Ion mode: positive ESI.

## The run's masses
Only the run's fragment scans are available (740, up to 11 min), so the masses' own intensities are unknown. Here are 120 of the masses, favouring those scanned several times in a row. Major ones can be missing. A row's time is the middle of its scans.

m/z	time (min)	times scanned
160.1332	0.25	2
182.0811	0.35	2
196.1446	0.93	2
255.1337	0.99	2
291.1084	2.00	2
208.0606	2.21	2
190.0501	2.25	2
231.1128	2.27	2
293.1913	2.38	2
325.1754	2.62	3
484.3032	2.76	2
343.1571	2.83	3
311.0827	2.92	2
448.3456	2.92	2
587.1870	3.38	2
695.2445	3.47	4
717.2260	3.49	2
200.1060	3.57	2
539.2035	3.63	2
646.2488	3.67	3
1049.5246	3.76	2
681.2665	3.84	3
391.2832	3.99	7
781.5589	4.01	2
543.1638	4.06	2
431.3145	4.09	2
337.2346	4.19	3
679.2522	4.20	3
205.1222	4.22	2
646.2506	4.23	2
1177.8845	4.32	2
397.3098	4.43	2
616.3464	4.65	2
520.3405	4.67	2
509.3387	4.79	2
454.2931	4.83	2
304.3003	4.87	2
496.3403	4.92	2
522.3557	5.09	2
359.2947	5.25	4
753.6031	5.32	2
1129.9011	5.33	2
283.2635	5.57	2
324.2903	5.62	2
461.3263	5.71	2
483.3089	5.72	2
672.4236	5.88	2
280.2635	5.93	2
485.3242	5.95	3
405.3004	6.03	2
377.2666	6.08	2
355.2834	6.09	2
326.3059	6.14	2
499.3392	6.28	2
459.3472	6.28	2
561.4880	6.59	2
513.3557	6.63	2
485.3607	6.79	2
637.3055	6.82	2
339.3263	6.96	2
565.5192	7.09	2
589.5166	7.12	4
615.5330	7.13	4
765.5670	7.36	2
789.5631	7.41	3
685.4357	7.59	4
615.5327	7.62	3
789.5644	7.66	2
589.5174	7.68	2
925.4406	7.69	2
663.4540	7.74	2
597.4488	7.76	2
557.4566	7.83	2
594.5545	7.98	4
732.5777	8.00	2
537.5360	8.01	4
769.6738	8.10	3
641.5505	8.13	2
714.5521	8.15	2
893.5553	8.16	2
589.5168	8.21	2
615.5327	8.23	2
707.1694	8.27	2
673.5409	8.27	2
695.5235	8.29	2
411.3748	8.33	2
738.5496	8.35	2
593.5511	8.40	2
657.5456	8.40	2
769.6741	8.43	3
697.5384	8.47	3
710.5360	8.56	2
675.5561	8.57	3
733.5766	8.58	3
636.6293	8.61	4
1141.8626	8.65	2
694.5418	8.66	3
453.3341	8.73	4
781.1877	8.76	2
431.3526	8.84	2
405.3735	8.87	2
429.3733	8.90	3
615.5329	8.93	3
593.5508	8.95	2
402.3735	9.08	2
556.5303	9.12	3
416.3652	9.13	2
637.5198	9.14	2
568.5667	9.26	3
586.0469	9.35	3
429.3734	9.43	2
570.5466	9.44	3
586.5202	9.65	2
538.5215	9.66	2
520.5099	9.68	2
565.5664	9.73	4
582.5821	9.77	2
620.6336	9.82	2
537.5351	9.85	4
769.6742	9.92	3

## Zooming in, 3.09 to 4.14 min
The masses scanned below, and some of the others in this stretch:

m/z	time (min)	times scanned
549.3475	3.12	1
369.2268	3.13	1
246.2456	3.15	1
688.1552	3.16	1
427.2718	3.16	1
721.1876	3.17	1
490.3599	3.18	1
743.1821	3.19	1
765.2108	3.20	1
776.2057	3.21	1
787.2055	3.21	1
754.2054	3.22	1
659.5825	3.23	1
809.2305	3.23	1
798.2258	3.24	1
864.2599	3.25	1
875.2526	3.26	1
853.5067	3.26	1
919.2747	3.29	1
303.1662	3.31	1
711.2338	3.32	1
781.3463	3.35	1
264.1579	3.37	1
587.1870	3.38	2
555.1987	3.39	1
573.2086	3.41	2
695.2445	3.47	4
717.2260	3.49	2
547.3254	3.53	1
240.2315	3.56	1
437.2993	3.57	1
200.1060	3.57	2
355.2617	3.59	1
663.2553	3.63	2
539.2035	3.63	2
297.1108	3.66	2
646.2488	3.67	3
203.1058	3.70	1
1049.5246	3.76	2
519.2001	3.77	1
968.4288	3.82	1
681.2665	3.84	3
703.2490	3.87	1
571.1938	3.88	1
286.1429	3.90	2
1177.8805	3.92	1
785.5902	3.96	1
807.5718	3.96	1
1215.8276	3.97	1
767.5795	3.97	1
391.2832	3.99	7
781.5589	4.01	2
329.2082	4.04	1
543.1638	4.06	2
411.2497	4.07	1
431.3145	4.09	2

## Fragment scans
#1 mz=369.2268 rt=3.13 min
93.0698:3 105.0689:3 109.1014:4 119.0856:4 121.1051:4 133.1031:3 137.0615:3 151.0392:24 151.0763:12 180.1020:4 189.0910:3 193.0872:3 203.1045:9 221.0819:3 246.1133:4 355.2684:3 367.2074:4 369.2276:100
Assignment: Fragments with one fitting formula: 151.0763 C9H11O2+, 119.0856 C9H11+, 109.1014 C8H13+, 93.0698 C7H9+.

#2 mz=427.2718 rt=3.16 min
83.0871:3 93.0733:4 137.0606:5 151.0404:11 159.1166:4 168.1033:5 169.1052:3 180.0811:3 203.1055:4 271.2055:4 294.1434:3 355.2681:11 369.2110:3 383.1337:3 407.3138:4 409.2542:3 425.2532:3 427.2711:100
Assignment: Fragments with one fitting formula: 159.1166 C12H15+, 137.0606 C8H9O2+.

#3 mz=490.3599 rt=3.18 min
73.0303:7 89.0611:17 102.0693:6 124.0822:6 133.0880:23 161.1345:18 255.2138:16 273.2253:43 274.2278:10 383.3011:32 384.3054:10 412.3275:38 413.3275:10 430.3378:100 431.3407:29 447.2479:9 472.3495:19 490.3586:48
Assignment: Mass differences fit H2O to 472.3495, C2H4O2 to 430.3378.

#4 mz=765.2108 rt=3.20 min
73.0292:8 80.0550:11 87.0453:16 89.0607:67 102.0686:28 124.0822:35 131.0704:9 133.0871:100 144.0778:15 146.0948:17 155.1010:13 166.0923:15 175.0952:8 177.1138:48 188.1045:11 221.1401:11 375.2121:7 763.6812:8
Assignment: Fragments with one fitting formula: 89.0607 C4H9O2+, 73.0292 C3H5O2+. Commonly read as 89.0607 (polyethylene glycol unit), though other structures fit.

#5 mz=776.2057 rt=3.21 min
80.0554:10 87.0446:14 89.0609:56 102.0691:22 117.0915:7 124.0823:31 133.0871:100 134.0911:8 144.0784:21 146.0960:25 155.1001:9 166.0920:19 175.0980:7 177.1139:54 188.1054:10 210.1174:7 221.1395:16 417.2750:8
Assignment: Fragments with one fitting formula: 146.0960 C10H12N+, 117.0915 C6H13O2+, 87.0446 C4H7O2+.

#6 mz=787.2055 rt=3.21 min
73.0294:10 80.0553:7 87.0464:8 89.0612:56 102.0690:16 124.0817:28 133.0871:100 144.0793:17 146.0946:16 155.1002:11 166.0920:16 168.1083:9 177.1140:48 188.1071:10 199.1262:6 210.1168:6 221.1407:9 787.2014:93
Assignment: Fragments with one fitting formula: 73.0294 C3H5O2+.

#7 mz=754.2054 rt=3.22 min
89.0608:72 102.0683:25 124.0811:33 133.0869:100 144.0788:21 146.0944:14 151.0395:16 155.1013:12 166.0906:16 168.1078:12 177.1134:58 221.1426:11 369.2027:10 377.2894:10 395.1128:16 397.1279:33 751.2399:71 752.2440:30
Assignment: Fragments with one fitting formula: 133.0869 C6H13O3+. Commonly read as 133.0869 (polyethylene glycol unit), though other structures fit.

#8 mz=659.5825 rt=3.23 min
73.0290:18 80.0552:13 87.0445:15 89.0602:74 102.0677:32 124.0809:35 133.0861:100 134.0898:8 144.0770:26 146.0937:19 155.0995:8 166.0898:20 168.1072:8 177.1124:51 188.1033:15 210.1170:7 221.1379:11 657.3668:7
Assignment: Fragments with one fitting formula: 89.0602 C4H9O2+, 87.0445 C4H7O2+, 73.0290 C3H5O2+. Commonly read as 89.0602 (polyethylene glycol unit), though other structures fit.

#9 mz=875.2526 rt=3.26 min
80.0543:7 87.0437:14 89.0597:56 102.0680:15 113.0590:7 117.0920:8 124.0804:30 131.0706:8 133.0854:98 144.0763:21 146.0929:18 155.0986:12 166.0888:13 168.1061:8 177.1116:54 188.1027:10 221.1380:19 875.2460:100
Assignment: Fragments with one fitting formula: 144.0763 C5H10N3O2+, 131.0706 C6H11O3+, 117.0920 C6H13O2+, 89.0597 C4H9O2+, 87.0437 C4H7O2+. Commonly read as 89.0597 (polyethylene glycol unit), though other structures fit.

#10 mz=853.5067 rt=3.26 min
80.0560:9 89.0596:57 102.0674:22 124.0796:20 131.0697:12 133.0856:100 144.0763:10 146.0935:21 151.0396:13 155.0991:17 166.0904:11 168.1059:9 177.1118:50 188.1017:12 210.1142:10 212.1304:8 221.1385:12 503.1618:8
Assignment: Fragments with one fitting formula: 144.0763 C5H10N3O2+, 89.0596 C4H9O2+. Commonly read as 89.0596 (polyethylene glycol unit), though other structures fit.

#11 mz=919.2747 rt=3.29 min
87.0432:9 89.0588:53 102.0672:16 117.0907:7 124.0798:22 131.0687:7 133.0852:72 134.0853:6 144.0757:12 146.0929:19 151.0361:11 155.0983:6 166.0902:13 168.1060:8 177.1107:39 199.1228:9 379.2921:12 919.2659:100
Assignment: Fragments with one fitting formula: 144.0757 C5H10N3O2+, 89.0588 C4H9O2+, 87.0432 C4H7O2+. Commonly read as 89.0588 (polyethylene glycol unit), though other structures fit.

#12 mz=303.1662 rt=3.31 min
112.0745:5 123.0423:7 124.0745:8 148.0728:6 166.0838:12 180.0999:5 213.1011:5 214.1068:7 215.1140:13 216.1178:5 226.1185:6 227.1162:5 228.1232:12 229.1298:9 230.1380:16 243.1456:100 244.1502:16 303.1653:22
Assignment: Ranked ion formulas (unconfirmed): C12H23N4O5+ 0.50. Top candidate: [M+H]+ of C12H22N4O5. Under C12H23N4O5+: fragments: 243.1456 C10H19N4O3+, 230.1380 C11H20NO4+, 229.1298 C9H17N4O3+, 228.1232 C11H18NO4+, 226.1185 C10H16N3O3+, 215.1140 C8H15N4O3+, 214.1068 C10H16NO4+. Mass differences fit C2H4O2 to 243.1456.

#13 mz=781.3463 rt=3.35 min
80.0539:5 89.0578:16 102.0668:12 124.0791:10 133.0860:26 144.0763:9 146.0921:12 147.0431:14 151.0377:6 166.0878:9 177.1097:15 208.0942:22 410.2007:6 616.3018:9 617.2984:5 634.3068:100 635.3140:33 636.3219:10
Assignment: Fragments with one fitting formula: 146.0921 C5H12N3O2+, 144.0763 C5H10N3O2+.

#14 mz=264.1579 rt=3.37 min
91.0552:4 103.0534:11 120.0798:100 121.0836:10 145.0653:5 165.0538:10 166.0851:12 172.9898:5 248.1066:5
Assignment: Tentatively 2-(4-methylpentanoylamino)-3-phenylpropanoic acid, CC(C)CCC(=O)NC(Cc1ccccc1)C(=O)O or a related isomer (C15H21NO3, [M+H]+). Likely class: Carboxylic acids and derivatives.
Peak assignments:
- m/z 91.0552 C7H7+
- m/z 103.0534 C8H7+
- m/z 120.0798 C8H10N+
- m/z 145.0653 C10H9O+
- m/z 165.0538 C9H9O3+ loss of C6H13N

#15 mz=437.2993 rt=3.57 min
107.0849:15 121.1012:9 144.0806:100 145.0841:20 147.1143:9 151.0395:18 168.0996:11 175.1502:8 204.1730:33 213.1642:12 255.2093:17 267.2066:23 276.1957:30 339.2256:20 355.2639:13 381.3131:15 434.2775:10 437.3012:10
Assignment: Tentative composition C24H41N2O5+. This scan alone may not settle the call.
Peak assignments:
- m/z 107.0849 C8H11+
- m/z 121.1012 C9H13+
- m/z 144.0806 C10H10N+
- m/z 151.0395 C8H7O3+
- m/z 213.1642 C16H21+
- m/z 255.2093 C19H27+
- m/z 267.2066 C15H27N2O2+
- m/z 276.1957 C17H26NO2+
- m/z 339.2256 C18H31N2O4+ loss of C6H10O
- m/z 381.3131 C22H41N2O3+ loss of C2O2
- m/z 437.3012 C24H41N2O5+ precursor

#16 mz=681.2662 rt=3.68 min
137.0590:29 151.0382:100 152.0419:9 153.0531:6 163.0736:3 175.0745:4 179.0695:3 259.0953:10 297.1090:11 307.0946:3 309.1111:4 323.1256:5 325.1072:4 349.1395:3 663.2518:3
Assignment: Tentatively Ramonanin B, (rel)-, C=C1C(c2ccc(O)c(OC)c2)OC(c2ccc(O)c(OC)c2)C12CCC1=C(C2)C(c2ccc(O)c(OC)c2)OC1c1ccc(O)c(OC)c1 (C40H40O10, [M+H]+).
Possible structures for C40H40O10 [M+H]+ (probability):
- Ramonanin B, (rel)-, C=C1C(c2ccc(O)c(OC)c2)OC(c2ccc(O)c(OC)c2)C12CCC1=C(C2)C(c2ccc(O)c(OC)c2)OC1c1ccc(O)c(OC)c1 0.68
- not listed 0.32
Peak assignments:
- m/z 137.0590 C8H9O2+
- m/z 151.0382 C8H7O3+
- m/z 175.0745 C11H11O2+
- m/z 259.0953 C15H15O4+
- m/z 309.1111 C19H17O4+
- m/z 325.1072 C19H17O5+

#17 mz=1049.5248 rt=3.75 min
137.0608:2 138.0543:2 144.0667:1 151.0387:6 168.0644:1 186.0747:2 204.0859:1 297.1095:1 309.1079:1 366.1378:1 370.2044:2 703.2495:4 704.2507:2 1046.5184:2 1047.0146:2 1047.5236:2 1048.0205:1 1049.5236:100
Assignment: The ion is C52H82NaO20+. This ion alone may not settle the call.

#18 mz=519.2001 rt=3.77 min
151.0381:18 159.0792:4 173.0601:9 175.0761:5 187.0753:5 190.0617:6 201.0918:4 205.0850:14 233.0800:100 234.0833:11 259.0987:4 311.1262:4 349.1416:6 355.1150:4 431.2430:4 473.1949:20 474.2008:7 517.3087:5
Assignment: Tentative composition C30H31O8+.
Peak assignments:
- m/z 151.0381 C8H7O3+
- m/z 173.0601 C11H9O2+
- m/z 175.0761 C11H11O2+
- m/z 187.0753 C12H11O2+
- m/z 205.0850 C12H13O3+
- m/z 233.0800 C13H13O4+
- m/z 311.1262 C19H19O4+
- m/z 349.1416 C22H21O4+
- m/z 473.1949 C29H29O6+ loss of CH2O2

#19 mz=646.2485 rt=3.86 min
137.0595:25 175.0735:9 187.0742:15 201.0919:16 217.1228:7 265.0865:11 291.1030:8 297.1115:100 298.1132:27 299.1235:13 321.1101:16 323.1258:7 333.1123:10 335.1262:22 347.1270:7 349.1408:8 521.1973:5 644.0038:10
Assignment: Ranked ion formulas (unconfirmed): C30H41NNaO13+ 0.08.

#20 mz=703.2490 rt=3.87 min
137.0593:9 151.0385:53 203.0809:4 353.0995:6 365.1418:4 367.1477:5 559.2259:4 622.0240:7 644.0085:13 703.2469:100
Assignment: Appears at about the same time as scan 16, and the two masses fit one molecule, C40H40O10, as [M+H]+ there and [M+Na]+ here. The ion is then C40H40NaO10+.
Possible structures for C40H40O10 [M+Na]+ (probability):
- Ramonanin B, (rel)-, C=C1C(c2ccc(O)c(OC)c2)OC(c2ccc(O)c(OC)c2)C12CCC1=C(C2)C(c2ccc(O)c(OC)c2)OC1c1ccc(O)c(OC)c1 0.23
- not listed 0.77
Peak assignments:
- m/z 137.0593 C8H9O2+
- m/z 151.0385 C8H7O3+
- m/z 353.0995 C18H18NaO6+
- m/z 703.2469 C40H40NaO10+ precursor

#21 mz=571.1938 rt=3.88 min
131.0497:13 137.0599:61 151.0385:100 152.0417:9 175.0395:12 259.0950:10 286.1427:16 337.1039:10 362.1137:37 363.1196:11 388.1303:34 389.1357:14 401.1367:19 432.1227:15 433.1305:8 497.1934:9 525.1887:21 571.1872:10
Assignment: Ranked ion formulas (unconfirmed): C28H31N2O11+ 0.21. Mass differences fit CH2O2 to 525.1887.

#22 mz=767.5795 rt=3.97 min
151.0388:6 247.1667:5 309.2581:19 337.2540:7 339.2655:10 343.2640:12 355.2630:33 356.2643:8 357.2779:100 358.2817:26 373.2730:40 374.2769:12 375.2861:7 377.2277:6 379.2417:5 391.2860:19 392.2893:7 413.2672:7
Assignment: Tentatively CC(CCC(=O)OC1CCC2(C)C(C1)CC(O)C1C2CCC2(C)C(C(C)CCC(=O)O)CCC12)C1CCC2C3C(O)CC4CC(O)CCC4(C)C3CCC12C or a related isomer (C48H78O7, [M+H]+). Likely class: Steroids and steroid derivatives.
Possible structures for C48H78O7 [M+H]+ (probability):
- CC(CCC(=O)OC1CCC2(C)C(CCC3C2CC(O)C2(C)C(C(C)CCC(=O)O)CCC32)C1)C1CCC2C3CCC4CC(O)CCC4(C)C3CC(O)C12C 0.10
- CC(CCC(=O)OC1CCC2(C)C(C1)CC(O)C1C2CCC2(C)C(C(C)CCC(=O)O)CCC12)C1CCC2C3C(O)CC4CC(O)CCC4(C)C3CCC12C 0.10
- CC(CCC(=O)O)C1CCC2C3C(O)CC4CC(OC(=O)CCC(C)C5CCC6C7CCC8CC(O)CCC8(C)C7CC(O)C56C)CCC4(C)C3CCC12C 0.04
- CC(CCC(=O)OC1CCC2(C)C(CCC3C2CC(O)C2(C)C(C(C)CCC(=O)O)CCC32)C1)C1CCC2C3C(O)CC4CC(O)CCC4(C)C3CCC12C 0.03
- not listed 0.73
Peak assignments:
- m/z 151.0388 C8H7O3+
- m/z 309.2581 C23H33+
- m/z 337.2540 C24H33O+
- m/z 343.2640 C23H35O2+
- m/z 355.2630 C24H35O2+
- m/z 357.2779 C24H37O2+
- m/z 373.2730 C24H37O3+
- m/z 377.2277 C29H29+
- m/z 379.2417 C29H31+
- m/z 391.2860 C24H39O4+
- m/z 413.2672 C26H37O4+

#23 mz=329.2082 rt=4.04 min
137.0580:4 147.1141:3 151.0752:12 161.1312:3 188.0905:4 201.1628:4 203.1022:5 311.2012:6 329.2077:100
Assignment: Tentative composition C19H30NaO3+. This scan alone may not settle the call.
Possible structures for C19H30O3 [M+Na]+ (probability):
- 8-Paradol, CCCCCCCCCC(=O)CCc1ccc(O)c(OC)c1 0.21
- not listed 0.79
Peak assignments:
- m/z 137.0580 C6H10NaO2+
- m/z 151.0752 C9H11O2+
- m/z 201.1628 C15H21+
- m/z 329.2077 C19H30NaO3+ precursor

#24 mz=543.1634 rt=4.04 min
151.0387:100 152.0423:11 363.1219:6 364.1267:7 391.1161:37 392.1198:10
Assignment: Tentative composition C31H27O9+.
Peak assignments:
- m/z 151.0387 C8H7O3+
- m/z 363.1219 C22H19O5+
- m/z 391.1161 C23H19O6+

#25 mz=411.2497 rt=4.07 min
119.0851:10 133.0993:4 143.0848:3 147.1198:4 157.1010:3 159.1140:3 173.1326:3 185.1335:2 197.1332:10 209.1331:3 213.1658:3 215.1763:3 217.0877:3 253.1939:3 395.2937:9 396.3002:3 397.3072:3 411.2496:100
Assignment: Tentative composition C24H36NaO4+. This scan alone may not settle the call.
Peak assignments:
- m/z 119.0851 C9H11+
- m/z 143.0848 C11H11+
- m/z 157.1010 C12H13+
- m/z 173.1326 C13H17+
- m/z 185.1335 C14H17+
- m/z 197.1332 C15H17+
- m/z 209.1331 C16H17+

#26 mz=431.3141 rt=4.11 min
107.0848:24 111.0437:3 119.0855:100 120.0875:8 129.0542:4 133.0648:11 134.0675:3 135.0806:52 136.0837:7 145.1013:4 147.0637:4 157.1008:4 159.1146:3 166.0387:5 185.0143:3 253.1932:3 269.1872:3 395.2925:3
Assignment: Ion C27H43O4+, likely [M+H]+ of C27H42O4; structure open.
Peak assignments:
- m/z 107.0848 C8H11+
- m/z 119.0855 C9H11+
- m/z 129.0542 C6H9O3+
- m/z 133.0648 C9H9O+
- m/z 135.0806 C9H11O+

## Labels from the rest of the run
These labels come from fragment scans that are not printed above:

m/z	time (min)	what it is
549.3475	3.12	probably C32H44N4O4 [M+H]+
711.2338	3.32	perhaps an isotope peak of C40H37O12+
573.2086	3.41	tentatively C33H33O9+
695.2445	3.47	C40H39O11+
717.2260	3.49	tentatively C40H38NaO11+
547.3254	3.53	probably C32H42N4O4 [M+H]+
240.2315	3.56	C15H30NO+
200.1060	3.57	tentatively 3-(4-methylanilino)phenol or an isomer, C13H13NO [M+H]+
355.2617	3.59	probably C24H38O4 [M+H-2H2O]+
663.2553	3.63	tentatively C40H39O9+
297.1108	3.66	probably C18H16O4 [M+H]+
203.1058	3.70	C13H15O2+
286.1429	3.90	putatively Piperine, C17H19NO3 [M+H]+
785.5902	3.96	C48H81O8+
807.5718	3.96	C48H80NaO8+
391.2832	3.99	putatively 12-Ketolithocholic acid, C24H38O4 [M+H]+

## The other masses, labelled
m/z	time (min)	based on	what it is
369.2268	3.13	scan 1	unknown
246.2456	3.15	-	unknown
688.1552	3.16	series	likely an ethoxylated polymer, one of a series with steps of C2H4O
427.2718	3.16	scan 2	unknown
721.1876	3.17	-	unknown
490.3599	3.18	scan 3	unknown
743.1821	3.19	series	likely an ethoxylated polymer, one of a series with steps of C2H4O
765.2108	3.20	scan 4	unknown
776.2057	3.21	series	likely an ethoxylated polymer, one of a series with steps of C2H4O
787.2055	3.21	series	likely an ethoxylated polymer, one of a series with steps of C2H4O
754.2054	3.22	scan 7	unknown
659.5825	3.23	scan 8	unknown
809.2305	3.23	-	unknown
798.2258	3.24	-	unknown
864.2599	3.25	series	likely an ethoxylated polymer, one of a series with steps of C2H4O
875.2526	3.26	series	likely an ethoxylated polymer, one of a series with steps of C2H4O
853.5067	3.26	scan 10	unknown
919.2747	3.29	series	likely an ethoxylated polymer, one of a series with steps of C2H4O
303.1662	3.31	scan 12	unknown
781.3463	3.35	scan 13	unknown
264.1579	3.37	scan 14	tentatively 2-(4-methylpentanoylamino)-3-phenylpropanoic acid or an isomer, C15H21NO3 [M+H]+
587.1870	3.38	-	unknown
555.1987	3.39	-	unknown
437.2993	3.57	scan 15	tentatively C24H41N2O5+
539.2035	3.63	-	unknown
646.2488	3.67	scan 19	unknown
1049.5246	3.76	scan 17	probably C52H82NaO20+
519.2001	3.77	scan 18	tentatively C30H31O8+
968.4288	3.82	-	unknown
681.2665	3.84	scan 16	tentatively Ramonanin B, (rel)-, C40H40O10 [M+H]+
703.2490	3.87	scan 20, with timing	probably [M+Na]+ of the molecule that gives 681.2665 (tentatively Ramonanin B, (rel)-)
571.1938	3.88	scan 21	unknown
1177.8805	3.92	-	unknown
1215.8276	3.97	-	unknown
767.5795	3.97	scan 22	tentatively CC(CCC(=O)OC1CCC2(C)C(C1)CC(O)C1C2CCC2(C)C(C(C)CCC(=O)O)CCC12)C1CCC2C3C(O)CC4CC(O)CCC4(C)C3CCC12C or an isomer, C48H78O7 [M+H]+
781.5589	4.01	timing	probably [2M+H]+ of the molecule that gives 391.2832 (putatively 12-Ketolithocholic acid)
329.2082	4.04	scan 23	tentatively C19H30NaO3+
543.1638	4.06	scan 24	tentatively C31H27O9+
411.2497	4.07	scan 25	tentatively C24H36NaO4+
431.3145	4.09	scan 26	probably C27H42O4 [M+H]+

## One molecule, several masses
- At 3.84 min, 2 masses probably come from one molecule, tentatively Ramonanin B, (rel)- (C40H40O10): 681.2665 [M+H]+ and 703.2490 [M+Na]+.
- At 3.99 min, 2 masses probably come from one molecule, putatively 12-Ketolithocholic acid (C24H38O4): 391.2832 [M+H]+ and 781.5589 [2M+H]+.